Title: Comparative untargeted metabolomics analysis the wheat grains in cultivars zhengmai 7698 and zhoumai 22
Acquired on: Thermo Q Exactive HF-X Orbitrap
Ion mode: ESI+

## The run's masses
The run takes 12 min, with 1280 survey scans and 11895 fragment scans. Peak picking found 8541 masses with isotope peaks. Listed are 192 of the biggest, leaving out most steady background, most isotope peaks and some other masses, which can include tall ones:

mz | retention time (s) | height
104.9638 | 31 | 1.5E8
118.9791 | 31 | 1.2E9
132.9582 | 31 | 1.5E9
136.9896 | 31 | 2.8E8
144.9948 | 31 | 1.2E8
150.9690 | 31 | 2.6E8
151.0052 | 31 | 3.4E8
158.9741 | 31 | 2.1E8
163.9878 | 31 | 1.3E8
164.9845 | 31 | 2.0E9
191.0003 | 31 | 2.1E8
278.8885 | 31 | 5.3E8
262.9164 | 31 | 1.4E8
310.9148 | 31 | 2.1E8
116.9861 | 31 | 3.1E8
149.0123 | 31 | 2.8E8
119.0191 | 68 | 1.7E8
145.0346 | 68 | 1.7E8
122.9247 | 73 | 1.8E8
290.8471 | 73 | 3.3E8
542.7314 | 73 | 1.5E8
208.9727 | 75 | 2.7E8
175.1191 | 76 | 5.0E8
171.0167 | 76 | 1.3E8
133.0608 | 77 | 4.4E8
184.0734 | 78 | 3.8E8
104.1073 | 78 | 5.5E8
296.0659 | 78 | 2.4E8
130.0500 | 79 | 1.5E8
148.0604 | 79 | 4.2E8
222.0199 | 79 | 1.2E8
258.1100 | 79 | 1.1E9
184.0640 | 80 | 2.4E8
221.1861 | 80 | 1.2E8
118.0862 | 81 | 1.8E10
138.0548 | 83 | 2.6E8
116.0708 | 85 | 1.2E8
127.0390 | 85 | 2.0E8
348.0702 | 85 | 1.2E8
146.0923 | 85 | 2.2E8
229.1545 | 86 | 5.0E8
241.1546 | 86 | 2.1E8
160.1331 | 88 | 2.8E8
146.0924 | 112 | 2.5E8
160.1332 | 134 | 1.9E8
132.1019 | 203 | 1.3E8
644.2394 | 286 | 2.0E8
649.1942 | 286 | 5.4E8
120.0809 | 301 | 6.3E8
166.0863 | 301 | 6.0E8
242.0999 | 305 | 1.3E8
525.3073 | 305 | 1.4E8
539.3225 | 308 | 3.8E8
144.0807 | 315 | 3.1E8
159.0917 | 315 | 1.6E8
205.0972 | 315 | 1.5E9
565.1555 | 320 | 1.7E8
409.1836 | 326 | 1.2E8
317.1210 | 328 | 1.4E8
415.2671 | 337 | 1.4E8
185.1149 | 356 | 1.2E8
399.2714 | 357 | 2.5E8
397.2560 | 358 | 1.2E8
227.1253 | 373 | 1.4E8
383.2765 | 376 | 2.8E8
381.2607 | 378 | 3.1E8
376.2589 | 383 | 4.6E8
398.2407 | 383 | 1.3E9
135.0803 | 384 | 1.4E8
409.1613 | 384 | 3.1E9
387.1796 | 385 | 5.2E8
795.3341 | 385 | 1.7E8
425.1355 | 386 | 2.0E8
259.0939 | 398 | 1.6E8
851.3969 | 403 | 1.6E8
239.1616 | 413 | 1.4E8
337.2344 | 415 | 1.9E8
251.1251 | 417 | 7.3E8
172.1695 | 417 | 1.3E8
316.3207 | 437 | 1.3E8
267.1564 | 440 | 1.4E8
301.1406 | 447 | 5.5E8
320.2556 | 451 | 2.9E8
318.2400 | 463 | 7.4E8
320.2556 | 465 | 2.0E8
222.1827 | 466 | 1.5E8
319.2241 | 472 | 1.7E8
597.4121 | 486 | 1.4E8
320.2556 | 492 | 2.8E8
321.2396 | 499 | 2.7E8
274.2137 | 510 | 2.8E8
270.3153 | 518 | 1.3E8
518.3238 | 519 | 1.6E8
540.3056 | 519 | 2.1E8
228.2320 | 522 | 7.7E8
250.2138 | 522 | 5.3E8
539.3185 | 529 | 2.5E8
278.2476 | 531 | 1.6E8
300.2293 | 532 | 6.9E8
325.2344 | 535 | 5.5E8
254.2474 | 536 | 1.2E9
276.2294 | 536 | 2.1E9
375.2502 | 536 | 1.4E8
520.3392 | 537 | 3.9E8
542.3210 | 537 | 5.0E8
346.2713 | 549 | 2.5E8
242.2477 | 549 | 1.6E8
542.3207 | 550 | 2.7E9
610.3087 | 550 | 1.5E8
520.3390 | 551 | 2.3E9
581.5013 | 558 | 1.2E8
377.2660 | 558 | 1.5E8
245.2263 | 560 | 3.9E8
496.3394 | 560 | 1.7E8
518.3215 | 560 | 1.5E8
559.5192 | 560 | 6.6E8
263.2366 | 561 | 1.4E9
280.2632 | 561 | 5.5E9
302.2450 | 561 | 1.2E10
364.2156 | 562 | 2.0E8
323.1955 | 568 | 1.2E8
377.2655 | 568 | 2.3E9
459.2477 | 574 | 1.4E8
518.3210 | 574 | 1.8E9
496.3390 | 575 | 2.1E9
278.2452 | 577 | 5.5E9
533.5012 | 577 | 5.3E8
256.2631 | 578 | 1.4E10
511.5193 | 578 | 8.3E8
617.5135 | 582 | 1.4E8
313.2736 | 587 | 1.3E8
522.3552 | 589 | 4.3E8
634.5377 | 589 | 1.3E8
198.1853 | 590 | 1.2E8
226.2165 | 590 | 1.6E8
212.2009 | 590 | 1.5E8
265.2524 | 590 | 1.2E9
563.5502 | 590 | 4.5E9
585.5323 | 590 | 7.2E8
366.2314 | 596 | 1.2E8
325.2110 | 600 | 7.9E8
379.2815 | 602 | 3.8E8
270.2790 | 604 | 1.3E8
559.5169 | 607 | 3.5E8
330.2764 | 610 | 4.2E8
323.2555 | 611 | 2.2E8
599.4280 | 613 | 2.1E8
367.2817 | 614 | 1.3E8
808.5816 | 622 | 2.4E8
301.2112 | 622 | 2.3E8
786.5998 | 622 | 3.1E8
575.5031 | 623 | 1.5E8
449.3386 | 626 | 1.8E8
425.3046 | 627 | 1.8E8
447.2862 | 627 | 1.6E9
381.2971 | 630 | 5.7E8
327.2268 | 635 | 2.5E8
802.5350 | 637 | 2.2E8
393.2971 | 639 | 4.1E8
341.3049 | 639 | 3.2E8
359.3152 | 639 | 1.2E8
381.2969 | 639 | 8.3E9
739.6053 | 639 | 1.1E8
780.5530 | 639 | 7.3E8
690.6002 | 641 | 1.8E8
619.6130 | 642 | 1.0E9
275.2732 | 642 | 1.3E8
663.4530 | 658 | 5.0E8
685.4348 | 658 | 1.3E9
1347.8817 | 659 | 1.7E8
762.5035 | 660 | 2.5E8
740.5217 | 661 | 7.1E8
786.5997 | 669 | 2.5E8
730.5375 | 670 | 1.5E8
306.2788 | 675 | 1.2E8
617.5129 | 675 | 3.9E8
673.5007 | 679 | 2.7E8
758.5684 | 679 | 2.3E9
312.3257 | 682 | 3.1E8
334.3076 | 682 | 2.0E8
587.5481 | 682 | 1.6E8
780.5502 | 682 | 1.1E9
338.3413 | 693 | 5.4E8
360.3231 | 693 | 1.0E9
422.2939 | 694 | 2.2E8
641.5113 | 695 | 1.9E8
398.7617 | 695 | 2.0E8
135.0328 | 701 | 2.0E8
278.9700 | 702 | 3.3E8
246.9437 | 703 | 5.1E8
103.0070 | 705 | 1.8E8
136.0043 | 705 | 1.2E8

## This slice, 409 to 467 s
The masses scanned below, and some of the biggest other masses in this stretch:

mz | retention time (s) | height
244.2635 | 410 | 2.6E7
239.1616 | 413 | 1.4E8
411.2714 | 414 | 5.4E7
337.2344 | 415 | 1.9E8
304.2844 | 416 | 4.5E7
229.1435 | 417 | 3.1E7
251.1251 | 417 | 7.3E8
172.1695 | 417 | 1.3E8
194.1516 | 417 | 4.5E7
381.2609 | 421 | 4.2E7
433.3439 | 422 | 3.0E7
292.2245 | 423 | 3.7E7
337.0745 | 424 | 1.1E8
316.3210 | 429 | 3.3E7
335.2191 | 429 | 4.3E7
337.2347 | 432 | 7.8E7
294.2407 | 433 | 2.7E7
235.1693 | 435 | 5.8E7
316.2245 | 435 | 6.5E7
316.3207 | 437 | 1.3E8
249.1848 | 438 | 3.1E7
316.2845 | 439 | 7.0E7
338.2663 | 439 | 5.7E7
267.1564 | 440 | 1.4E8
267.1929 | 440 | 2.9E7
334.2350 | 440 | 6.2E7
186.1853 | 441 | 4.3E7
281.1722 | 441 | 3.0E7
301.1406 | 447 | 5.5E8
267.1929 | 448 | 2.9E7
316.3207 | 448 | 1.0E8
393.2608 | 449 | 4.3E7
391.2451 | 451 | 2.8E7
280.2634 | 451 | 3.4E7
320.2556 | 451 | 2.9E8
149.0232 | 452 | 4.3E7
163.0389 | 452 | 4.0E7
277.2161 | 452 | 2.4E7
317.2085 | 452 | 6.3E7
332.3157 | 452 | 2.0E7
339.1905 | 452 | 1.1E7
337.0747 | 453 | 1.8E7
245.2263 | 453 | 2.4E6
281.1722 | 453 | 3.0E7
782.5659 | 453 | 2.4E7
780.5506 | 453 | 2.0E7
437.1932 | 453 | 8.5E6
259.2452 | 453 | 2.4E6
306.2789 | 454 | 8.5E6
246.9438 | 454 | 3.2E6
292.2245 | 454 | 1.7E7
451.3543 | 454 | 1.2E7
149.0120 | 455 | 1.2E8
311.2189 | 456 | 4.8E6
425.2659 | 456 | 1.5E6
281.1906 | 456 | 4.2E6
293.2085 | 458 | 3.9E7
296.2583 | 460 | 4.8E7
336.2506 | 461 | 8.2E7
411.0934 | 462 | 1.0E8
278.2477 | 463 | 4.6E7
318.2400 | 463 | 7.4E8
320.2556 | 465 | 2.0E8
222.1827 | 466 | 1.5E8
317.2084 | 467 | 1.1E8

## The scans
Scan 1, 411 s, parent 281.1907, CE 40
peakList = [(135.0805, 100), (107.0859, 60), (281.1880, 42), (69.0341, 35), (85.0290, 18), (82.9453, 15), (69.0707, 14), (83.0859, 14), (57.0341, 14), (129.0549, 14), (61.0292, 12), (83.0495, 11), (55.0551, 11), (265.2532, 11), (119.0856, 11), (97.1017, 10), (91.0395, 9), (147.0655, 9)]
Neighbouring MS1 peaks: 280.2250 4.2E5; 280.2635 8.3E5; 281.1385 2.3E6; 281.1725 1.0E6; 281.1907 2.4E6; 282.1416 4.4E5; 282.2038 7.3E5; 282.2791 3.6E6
Fragments with one fitting formula: 119.0856 C9H11+, 107.0859 C8H11+, 97.1017 C7H13+, 91.0395 C3H7O3+, 83.0859 C6H11+, 83.0495 C5H7O+, 69.0707 C5H9+, 69.0341 C4H5O+, 61.0292 C2H5O2+, 57.0341 C3H5O+, 55.0551 C4H7+. Tentative formulas, best first: C20H25O+ 0.35. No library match. The spectrum may be mixed.

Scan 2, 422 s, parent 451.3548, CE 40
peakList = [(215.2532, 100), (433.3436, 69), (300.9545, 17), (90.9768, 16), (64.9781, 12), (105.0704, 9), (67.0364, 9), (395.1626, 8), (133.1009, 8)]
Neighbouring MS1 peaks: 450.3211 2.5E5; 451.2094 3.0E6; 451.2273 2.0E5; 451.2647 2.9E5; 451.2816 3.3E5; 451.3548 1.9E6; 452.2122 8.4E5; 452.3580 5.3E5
Fragments with one fitting formula: 133.1009 C10H13+, 105.0704 C8H9+. No formula scored well. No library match. The spectrum may be mixed.

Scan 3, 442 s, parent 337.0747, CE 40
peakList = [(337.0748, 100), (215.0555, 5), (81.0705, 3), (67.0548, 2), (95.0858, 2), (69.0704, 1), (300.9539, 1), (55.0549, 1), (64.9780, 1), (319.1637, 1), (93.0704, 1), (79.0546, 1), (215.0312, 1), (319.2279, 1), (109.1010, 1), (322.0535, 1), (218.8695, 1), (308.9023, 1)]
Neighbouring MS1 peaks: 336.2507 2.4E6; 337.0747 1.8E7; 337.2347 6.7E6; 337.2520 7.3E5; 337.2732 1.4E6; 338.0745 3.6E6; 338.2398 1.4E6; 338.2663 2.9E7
Fragments with one fitting formula: 109.1010 C8H13+, 95.0858 C7H11+, 93.0704 C7H9+, 81.0705 C6H9+, 79.0546 C6H7+, 69.0704 C5H9+, 67.0548 C5H7+, 55.0549 C4H7+. Tentative formulas, best first: C10H18NaO11+ 0.11. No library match.

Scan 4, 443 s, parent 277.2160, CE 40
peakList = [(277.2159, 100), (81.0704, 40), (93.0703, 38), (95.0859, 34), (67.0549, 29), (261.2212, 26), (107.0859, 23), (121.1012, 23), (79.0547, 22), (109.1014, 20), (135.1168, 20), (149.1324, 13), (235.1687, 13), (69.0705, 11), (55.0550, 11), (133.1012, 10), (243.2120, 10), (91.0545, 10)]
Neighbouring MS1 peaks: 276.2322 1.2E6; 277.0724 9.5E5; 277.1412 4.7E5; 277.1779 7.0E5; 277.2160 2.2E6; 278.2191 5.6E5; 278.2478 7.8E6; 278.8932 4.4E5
Composition C18H29O2+; not identified further. Class: Fatty Acyls.
Assigned peaks: m/z 55.0550 C4H7+; m/z 67.0549 C5H7+; m/z 69.0705 C5H9+; m/z 79.0547 C6H7+; m/z 81.0704 C6H9+; m/z 91.0545 C7H7+; m/z 93.0703 C7H9+; m/z 95.0859 C7H11+; m/z 107.0859 C8H11+; m/z 109.1014 C8H13+; m/z 121.1012 C9H13+; m/z 133.1012 C10H13+; m/z 135.1168 C10H15+; m/z 149.1324 C11H17+; m/z 235.1687 C15H23O2+; m/z 277.2159 precursor

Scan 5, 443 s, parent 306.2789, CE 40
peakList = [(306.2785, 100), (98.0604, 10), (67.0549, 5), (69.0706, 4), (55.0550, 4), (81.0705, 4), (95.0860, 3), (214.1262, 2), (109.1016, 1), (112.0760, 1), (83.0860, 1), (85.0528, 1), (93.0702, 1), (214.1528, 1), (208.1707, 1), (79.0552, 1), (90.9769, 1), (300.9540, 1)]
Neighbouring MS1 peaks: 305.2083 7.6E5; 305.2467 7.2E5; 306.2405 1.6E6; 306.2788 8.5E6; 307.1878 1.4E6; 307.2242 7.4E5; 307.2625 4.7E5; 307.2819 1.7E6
Composition C20H36NO+; not identified further. Possibly formed in the source.
Assigned peaks: m/z 55.0550 C4H7+; m/z 67.0549 C5H7+; m/z 69.0706 C5H9+; m/z 79.0552 C6H7+; m/z 81.0705 C6H9+; m/z 83.0860 C6H11+; m/z 93.0702 C7H9+; m/z 95.0860 C7H11+; m/z 98.0604 C5H8NO+; m/z 109.1016 C8H13+; m/z 112.0760 C6H10NO+; m/z 208.1707 C13H22NO+; m/z 306.2785 precursor

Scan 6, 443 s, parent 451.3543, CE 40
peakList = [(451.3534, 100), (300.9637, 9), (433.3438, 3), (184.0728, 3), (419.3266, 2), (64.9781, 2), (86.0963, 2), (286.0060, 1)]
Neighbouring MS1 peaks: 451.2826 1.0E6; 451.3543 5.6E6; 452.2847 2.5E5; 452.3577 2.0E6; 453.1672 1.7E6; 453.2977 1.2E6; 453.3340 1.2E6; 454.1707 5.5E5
Neutral losses: H2O to 433.3438. Fragments with one fitting formula: 86.0963 C5H12N+. No formula scored well. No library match.

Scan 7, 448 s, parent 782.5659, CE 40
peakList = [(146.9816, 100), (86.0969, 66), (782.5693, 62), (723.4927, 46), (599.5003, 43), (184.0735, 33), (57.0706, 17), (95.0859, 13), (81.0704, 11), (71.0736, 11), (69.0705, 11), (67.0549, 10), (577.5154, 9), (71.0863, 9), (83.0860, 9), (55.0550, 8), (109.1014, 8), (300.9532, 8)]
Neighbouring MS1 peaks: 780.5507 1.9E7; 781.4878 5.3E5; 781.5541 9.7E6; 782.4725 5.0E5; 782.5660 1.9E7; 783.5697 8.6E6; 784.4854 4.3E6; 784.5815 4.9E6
Tentative composition C42H82NNaO8P+. Class: Glycerophospholipids.
Assigned peaks: m/z 55.0550 C4H7+; m/z 57.0706 C4H9+; m/z 67.0549 C5H7+; m/z 69.0705 C5H9+; m/z 71.0863 C5H11+; m/z 81.0704 C6H9+; m/z 83.0860 C6H11+; m/z 86.0969 C5H12N+; m/z 95.0859 C7H11+; m/z 109.1014 C8H13+; m/z 146.9816 C2H5NaO4P+; m/z 577.5154 C35H70NaO4+; m/z 599.5003 C37H68NaO4+; m/z 723.4927 C39H73NaO8P+; m/z 782.5693 precursor

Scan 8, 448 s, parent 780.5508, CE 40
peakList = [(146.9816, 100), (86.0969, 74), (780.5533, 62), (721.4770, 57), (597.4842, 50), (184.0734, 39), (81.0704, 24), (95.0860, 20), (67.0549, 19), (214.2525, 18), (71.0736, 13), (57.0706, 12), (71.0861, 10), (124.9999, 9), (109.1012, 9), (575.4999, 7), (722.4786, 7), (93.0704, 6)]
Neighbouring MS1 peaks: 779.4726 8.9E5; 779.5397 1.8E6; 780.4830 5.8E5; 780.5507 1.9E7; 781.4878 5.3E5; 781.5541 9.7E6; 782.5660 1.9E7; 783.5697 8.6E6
Composition C42H80NNaO8P+; not identified further. Class: Glycerophospholipids.
Assigned peaks: m/z 57.0706 C4H9+; m/z 67.0549 C5H7+; m/z 71.0861 C5H11+; m/z 81.0704 C6H9+; m/z 86.0969 C5H12N+; m/z 93.0704 C7H9+; m/z 95.0860 C7H11+; m/z 109.1012 C8H13+; m/z 146.9816 C2H5NaO4P+; m/z 214.2525 C14H32N+; m/z 575.4999 C35H68NaO4+; m/z 721.4770 C39H71NaO8P+; m/z 780.5533 precursor

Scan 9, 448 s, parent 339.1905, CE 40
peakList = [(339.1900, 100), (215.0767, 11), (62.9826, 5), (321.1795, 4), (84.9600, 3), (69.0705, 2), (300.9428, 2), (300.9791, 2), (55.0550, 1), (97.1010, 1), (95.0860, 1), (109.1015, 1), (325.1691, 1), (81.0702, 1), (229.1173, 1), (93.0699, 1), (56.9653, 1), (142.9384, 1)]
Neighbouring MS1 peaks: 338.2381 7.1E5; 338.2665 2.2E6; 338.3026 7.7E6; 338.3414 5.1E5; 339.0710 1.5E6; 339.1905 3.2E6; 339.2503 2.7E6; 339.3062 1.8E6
Fragments with one fitting formula: 109.1015 C8H13+, 97.1010 C7H13+, 95.0860 C7H11+, 93.0699 C7H9+, 81.0702 C6H9+, 69.0705 C5H9+, 55.0550 C4H7+. No formula scored well. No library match. The spectrum may be mixed.

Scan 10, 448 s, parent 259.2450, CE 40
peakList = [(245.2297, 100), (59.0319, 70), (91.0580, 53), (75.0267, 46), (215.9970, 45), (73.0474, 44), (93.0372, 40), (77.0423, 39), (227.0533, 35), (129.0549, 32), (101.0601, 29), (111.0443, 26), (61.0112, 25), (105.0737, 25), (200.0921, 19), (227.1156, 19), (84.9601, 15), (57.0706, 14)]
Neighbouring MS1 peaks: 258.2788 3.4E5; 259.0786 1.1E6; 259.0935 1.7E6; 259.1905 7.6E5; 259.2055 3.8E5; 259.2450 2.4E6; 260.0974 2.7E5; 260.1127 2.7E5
Fragments with one fitting formula: 57.0706 C4H9+. No formula scored well. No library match. The spectrum may be mixed.

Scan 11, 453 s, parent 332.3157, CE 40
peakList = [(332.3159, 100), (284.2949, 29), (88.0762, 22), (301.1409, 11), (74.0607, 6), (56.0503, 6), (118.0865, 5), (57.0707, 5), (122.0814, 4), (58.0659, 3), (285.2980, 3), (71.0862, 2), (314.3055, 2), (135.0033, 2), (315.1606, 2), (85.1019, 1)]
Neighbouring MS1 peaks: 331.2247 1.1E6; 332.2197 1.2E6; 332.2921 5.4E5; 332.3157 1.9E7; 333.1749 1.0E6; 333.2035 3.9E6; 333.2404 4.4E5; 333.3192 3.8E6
Composition C19H42NO3+; not identified further. Class: Organonitrogen compounds.
Ranked candidates for C19H42NO3 [M]+: CCCCCCCCCCCCCCC[N+](O)(CCO)CCO (in silico): 0.14; other: 0.86
Assigned peaks: m/z 56.0503 C3H6N+; m/z 57.0707 C4H9+; m/z 58.0659 C3H8N+; m/z 71.0862 C5H11+; m/z 74.0607 C3H8NO+; m/z 85.1019 C6H13+; m/z 88.0762 C4H10NO+; m/z 118.0865 C5H12NO2+; m/z 122.0814 C4H12NO3+; m/z 284.2949 C18H38NO+; m/z 314.3055 C19H40NO2+; m/z 332.3159 precursor

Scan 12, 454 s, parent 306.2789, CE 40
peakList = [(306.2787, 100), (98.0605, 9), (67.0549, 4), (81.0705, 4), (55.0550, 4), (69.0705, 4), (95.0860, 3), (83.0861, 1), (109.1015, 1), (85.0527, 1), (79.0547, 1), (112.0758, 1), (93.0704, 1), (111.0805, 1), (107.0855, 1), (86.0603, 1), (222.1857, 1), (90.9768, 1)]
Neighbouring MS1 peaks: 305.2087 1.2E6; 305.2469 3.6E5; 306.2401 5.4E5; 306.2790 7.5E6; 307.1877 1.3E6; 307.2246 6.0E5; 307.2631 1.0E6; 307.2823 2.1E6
Composition C20H36NO+; not identified further. Possibly formed in the source.
Assigned peaks: m/z 55.0550 C4H7+; m/z 67.0549 C5H7+; m/z 69.0705 C5H9+; m/z 79.0547 C6H7+; m/z 81.0705 C6H9+; m/z 83.0861 C6H11+; m/z 86.0603 C4H8NO+; m/z 93.0704 C7H9+; m/z 95.0860 C7H11+; m/z 98.0605 C5H8NO+; m/z 107.0855 C8H11+; m/z 109.1015 C8H13+; m/z 111.0805 C7H11O+; m/z 112.0758 C6H10NO+; m/z 222.1857 C14H24NO+; m/z 306.2787 precursor

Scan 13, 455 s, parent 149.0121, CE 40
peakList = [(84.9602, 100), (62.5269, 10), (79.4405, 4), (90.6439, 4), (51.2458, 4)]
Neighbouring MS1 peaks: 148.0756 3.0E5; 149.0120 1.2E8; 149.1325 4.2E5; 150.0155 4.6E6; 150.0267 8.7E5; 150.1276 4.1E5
Likely calcium adduct ion: CaC3H9O4+. This scan alone may not settle the call.

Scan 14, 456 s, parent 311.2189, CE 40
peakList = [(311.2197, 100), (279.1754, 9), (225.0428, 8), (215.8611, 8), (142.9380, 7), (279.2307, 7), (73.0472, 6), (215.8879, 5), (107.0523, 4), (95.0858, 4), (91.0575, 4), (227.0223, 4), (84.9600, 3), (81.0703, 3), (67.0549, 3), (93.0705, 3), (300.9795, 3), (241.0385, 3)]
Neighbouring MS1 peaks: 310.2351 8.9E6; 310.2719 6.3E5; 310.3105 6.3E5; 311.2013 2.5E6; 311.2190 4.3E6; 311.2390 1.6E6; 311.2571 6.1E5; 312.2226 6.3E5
Tentative composition C16H32NaO4+. The call may need more than this one scan. The spectrum may be mixed.

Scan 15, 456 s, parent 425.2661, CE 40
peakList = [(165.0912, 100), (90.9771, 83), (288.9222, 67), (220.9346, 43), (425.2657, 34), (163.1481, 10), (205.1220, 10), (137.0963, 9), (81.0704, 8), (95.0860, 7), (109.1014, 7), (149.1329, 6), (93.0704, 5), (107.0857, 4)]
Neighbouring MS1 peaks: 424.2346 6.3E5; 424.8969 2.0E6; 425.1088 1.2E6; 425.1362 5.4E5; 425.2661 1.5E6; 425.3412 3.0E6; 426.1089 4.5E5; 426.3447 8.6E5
Fragments with one fitting formula: 163.1481 C12H19+, 149.1329 C11H17+, 109.1014 C8H13+, 95.0860 C7H11+, 81.0704 C6H9+. No formula scored well. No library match. The spectrum may be mixed.

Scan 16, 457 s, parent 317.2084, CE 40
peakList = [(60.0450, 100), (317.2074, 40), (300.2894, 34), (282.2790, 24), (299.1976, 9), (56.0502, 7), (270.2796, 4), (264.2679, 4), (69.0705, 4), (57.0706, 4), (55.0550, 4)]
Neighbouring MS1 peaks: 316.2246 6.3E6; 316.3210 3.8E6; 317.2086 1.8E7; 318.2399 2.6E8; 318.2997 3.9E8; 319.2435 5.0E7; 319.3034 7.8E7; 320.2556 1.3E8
Composition C18H30NaO3+; not identified further. This ion alone may not settle the call. Much of the strong signal is not assigned to this ion.

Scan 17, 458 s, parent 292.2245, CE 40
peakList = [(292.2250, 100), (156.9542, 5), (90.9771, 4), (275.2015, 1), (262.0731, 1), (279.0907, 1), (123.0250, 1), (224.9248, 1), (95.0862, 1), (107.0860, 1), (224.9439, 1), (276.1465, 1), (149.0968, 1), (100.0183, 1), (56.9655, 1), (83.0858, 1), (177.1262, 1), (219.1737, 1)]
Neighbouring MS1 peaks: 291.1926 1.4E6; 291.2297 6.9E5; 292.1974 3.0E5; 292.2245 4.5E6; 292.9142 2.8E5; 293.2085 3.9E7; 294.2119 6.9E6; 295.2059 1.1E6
Fragments with one fitting formula: 95.0862 C7H11+, 83.0858 C6H11+. No formula scored well. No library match.

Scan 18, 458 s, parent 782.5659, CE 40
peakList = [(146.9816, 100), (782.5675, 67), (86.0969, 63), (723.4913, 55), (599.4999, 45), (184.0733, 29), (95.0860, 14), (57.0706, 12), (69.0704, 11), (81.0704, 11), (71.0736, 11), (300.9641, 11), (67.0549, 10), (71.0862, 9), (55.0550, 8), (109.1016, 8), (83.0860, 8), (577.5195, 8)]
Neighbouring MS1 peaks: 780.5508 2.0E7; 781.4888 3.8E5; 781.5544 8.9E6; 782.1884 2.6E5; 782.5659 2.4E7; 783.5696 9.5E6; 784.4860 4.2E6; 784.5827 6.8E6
Tentative composition C42H82NNaO8P+. Class: Glycerophospholipids.
Assigned peaks: m/z 55.0550 C4H7+; m/z 57.0706 C4H9+; m/z 67.0549 C5H7+; m/z 69.0704 C5H9+; m/z 71.0862 C5H11+; m/z 81.0704 C6H9+; m/z 83.0860 C6H11+; m/z 86.0969 C5H12N+; m/z 95.0860 C7H11+; m/z 109.1016 C8H13+; m/z 146.9816 C2H5NaO4P+; m/z 599.4999 C37H68NaO4+; m/z 782.5675 precursor

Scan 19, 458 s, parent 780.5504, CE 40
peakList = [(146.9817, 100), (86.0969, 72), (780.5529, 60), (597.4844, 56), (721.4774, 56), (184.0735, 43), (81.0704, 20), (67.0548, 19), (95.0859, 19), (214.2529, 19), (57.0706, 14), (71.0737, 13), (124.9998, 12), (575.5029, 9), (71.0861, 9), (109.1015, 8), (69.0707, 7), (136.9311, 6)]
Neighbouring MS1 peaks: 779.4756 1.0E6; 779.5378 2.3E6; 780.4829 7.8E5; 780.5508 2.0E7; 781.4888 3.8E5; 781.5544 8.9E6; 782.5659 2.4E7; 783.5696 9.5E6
Composition C42H80NNaO8P+; not identified further. Class: Glycerophospholipids.
Assigned peaks: m/z 57.0706 C4H9+; m/z 67.0548 C5H7+; m/z 69.0707 C5H9+; m/z 71.0861 C5H11+; m/z 81.0704 C6H9+; m/z 86.0969 C5H12N+; m/z 95.0859 C7H11+; m/z 109.1015 C8H13+; m/z 146.9817 C2H5NaO4P+; m/z 214.2529 C14H32N+; m/z 721.4774 C39H71NaO8P+; m/z 780.5529 precursor

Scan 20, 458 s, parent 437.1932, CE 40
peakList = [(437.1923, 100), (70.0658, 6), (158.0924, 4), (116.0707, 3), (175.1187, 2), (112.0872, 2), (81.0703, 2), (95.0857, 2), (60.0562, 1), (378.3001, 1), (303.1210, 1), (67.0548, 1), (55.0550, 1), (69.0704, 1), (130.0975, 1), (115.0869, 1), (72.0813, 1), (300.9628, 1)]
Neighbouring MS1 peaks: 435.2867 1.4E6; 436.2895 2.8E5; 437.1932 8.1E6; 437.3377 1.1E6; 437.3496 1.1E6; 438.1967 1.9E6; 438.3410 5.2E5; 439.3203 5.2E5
Fragments with one fitting formula: 158.0924 C6H12N3O2+, 130.0975 C5H12N3O+, 116.0707 C5H10NO2+, 115.0869 C5H11N2O+, 112.0872 C5H10N3+, 95.0857 C7H11+, 81.0703 C6H9+, 72.0813 C4H10N+, 70.0658 C4H8N+, 69.0704 C5H9+, 67.0548 C5H7+, 55.0550 C4H7+. Possible markers: 70.0658 (proline immonium). Tentative formulas, best first: C22H25N6O4+ 0.26. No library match.

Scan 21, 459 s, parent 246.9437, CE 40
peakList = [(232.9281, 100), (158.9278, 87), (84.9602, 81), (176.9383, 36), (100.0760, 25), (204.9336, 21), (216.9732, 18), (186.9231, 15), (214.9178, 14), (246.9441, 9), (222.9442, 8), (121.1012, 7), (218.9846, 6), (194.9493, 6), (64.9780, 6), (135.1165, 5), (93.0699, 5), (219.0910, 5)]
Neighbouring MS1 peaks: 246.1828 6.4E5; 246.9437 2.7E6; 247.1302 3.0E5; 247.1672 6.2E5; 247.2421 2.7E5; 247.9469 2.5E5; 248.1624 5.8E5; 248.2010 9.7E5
Reads as inorganic or metal-containing ion.

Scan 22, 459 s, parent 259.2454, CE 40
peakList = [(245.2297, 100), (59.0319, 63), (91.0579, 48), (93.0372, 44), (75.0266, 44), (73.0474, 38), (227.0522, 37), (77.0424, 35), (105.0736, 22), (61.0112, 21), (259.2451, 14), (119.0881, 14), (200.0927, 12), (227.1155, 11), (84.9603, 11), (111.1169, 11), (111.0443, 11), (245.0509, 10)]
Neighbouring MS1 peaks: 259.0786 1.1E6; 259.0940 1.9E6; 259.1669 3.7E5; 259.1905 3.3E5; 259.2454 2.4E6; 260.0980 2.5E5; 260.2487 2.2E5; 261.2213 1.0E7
No formula scored well. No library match. The spectrum may be mixed.

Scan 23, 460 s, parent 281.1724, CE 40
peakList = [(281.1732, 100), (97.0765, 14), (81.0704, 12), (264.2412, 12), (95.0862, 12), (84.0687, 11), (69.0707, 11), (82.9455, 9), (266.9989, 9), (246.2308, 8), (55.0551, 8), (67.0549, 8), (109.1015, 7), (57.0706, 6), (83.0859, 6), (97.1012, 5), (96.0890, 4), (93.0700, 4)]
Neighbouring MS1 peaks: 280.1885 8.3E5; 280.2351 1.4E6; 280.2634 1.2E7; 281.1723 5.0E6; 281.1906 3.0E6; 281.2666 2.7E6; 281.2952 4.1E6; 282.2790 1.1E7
C14H26NaO4+; most likely C14H26O4 as [M+Na]+. No structure assigned. The spectrum may be mixed.
Ranked candidates for C14H26O4 [M+Na]+: Tetradecanedioic acid, O=C(O)CCCCCCCCCCCCC(=O)O: 0.15; other: 0.85
Assigned peaks: m/z 55.0551 C4H7+; m/z 57.0706 C4H9+; m/z 67.0549 C5H7+; m/z 69.0707 C5H9+; m/z 81.0704 C6H9+; m/z 83.0859 C6H11+; m/z 93.0700 C7H9+; m/z 95.0862 C7H11+; m/z 97.1012 C7H13+; m/z 109.1015 C8H13+; m/z 281.1732 precursor

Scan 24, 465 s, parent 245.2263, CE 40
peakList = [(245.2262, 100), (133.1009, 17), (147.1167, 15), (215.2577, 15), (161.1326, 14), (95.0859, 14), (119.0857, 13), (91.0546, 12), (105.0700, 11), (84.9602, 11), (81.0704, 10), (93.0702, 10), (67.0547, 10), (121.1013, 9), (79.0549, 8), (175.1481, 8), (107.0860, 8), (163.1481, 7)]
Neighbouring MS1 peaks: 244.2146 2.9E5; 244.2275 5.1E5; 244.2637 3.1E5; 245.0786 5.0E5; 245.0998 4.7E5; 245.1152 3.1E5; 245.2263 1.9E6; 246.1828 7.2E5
Composition C18H29+; not identified further.
Ranked candidates for C18H30O [M+H-H2O]+: octadeca-7,9,12,15-tetraen-6-ol, CCC=CCC=CCC=CC=CC(O)CCCCC: 0.26; octadeca-3,6,10,12-tetraen-9-ol, CCC=CCC=CCC(O)C=CC=CCCCCC: 0.06; octadeca-4,6,9,12-tetraen-3-ol, CCCCCC=CCC=CCC=CC=CC(O)CC: 0.04; other: 0.64
Assigned peaks: m/z 67.0547 C5H7+; m/z 79.0549 C6H7+; m/z 81.0704 C6H9+; m/z 91.0546 C7H7+; m/z 93.0702 C7H9+; m/z 95.0859 C7H11+; m/z 105.0700 C8H9+; m/z 107.0860 C8H11+; m/z 119.0857 C9H11+; m/z 121.1013 C9H13+; m/z 133.1009 C10H13+; m/z 147.1167 C11H15+; m/z 161.1326 C12H17+; m/z 163.1481 C12H19+; m/z 175.1481 C13H19+; m/z 245.2262 precursor

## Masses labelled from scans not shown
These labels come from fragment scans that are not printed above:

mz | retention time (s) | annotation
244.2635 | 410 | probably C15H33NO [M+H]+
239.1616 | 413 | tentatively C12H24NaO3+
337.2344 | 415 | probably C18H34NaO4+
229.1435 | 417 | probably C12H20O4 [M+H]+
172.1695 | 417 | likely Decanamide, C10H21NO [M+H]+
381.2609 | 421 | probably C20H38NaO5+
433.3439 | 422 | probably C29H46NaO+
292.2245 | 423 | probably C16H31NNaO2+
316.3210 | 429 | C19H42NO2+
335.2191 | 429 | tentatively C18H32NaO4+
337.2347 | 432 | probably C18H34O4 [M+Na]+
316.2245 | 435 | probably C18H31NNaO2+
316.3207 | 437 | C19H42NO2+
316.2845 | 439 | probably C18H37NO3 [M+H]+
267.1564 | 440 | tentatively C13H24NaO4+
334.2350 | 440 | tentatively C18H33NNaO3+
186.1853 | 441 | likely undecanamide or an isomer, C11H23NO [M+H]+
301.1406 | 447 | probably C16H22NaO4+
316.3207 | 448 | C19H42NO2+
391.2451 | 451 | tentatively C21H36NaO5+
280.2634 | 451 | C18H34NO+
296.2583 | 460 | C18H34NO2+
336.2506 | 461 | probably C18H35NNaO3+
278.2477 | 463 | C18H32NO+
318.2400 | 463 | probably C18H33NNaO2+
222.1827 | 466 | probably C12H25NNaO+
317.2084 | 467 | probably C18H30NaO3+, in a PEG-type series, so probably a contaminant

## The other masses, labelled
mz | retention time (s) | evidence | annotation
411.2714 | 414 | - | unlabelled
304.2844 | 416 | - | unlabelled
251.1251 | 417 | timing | probably [M+Na]+ of the molecule that gives 229.1435 (C12H20O4)
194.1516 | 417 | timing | probably [M+Na]+ of the molecule that gives 172.1695 (likely Decanamide)
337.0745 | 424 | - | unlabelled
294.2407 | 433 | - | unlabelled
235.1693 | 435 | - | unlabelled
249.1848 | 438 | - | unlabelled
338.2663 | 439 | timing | probably [M+Na]+ of the molecule that gives 316.2845 (C18H37NO3)
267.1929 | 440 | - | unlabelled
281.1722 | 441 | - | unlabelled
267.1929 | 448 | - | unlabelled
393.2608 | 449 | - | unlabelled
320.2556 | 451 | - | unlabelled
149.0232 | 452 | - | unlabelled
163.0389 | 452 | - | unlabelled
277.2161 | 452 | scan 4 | C18H29O2+
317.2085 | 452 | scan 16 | probably C18H30NaO3+ (the spectrum may be mixed)
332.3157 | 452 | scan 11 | C19H42NO3+
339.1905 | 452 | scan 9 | unlabelled
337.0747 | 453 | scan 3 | unlabelled
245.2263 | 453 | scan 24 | C18H29+
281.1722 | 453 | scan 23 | probably C14H26O4 [M+Na]+ (the spectrum may be mixed)
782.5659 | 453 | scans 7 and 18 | tentatively C42H82NNaO8P+
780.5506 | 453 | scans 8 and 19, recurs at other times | C42H80NNaO8P+ (perhaps background, or a peak's tail)
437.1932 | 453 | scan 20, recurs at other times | unlabelled (perhaps background, or a peak's tail)
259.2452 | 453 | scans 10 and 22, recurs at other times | unlabelled (perhaps background, or a peak's tail)
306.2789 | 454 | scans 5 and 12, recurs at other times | C20H36NO+ (perhaps background, or a peak's tail)
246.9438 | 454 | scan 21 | probably an inorganic or metal-containing ion
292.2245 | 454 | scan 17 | unlabelled
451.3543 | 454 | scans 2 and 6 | unlabelled
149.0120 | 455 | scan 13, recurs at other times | probably a calcium adduct ion (perhaps background, or a peak's tail)
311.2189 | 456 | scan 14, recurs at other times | tentatively C16H32NaO4+ (the spectrum may be mixed) (perhaps background, or a peak's tail)
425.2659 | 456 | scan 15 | unlabelled
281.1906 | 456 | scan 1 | unlabelled
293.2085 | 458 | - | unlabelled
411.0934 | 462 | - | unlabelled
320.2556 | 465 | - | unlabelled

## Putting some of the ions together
- At 417 s, 2 masses probably come from one molecule, C12H20O4: 229.1435 [M+H]+ and 251.1251 [M+Na]+.
- At 417 s, 2 masses probably come from one molecule, likely Decanamide (C10H21NO): 172.1695 [M+H]+ and 194.1516 [M+Na]+.
- At 439 s, 2 masses probably come from one molecule, C18H37NO3: 316.2845 [M+H]+ and 338.2663 [M+Na]+.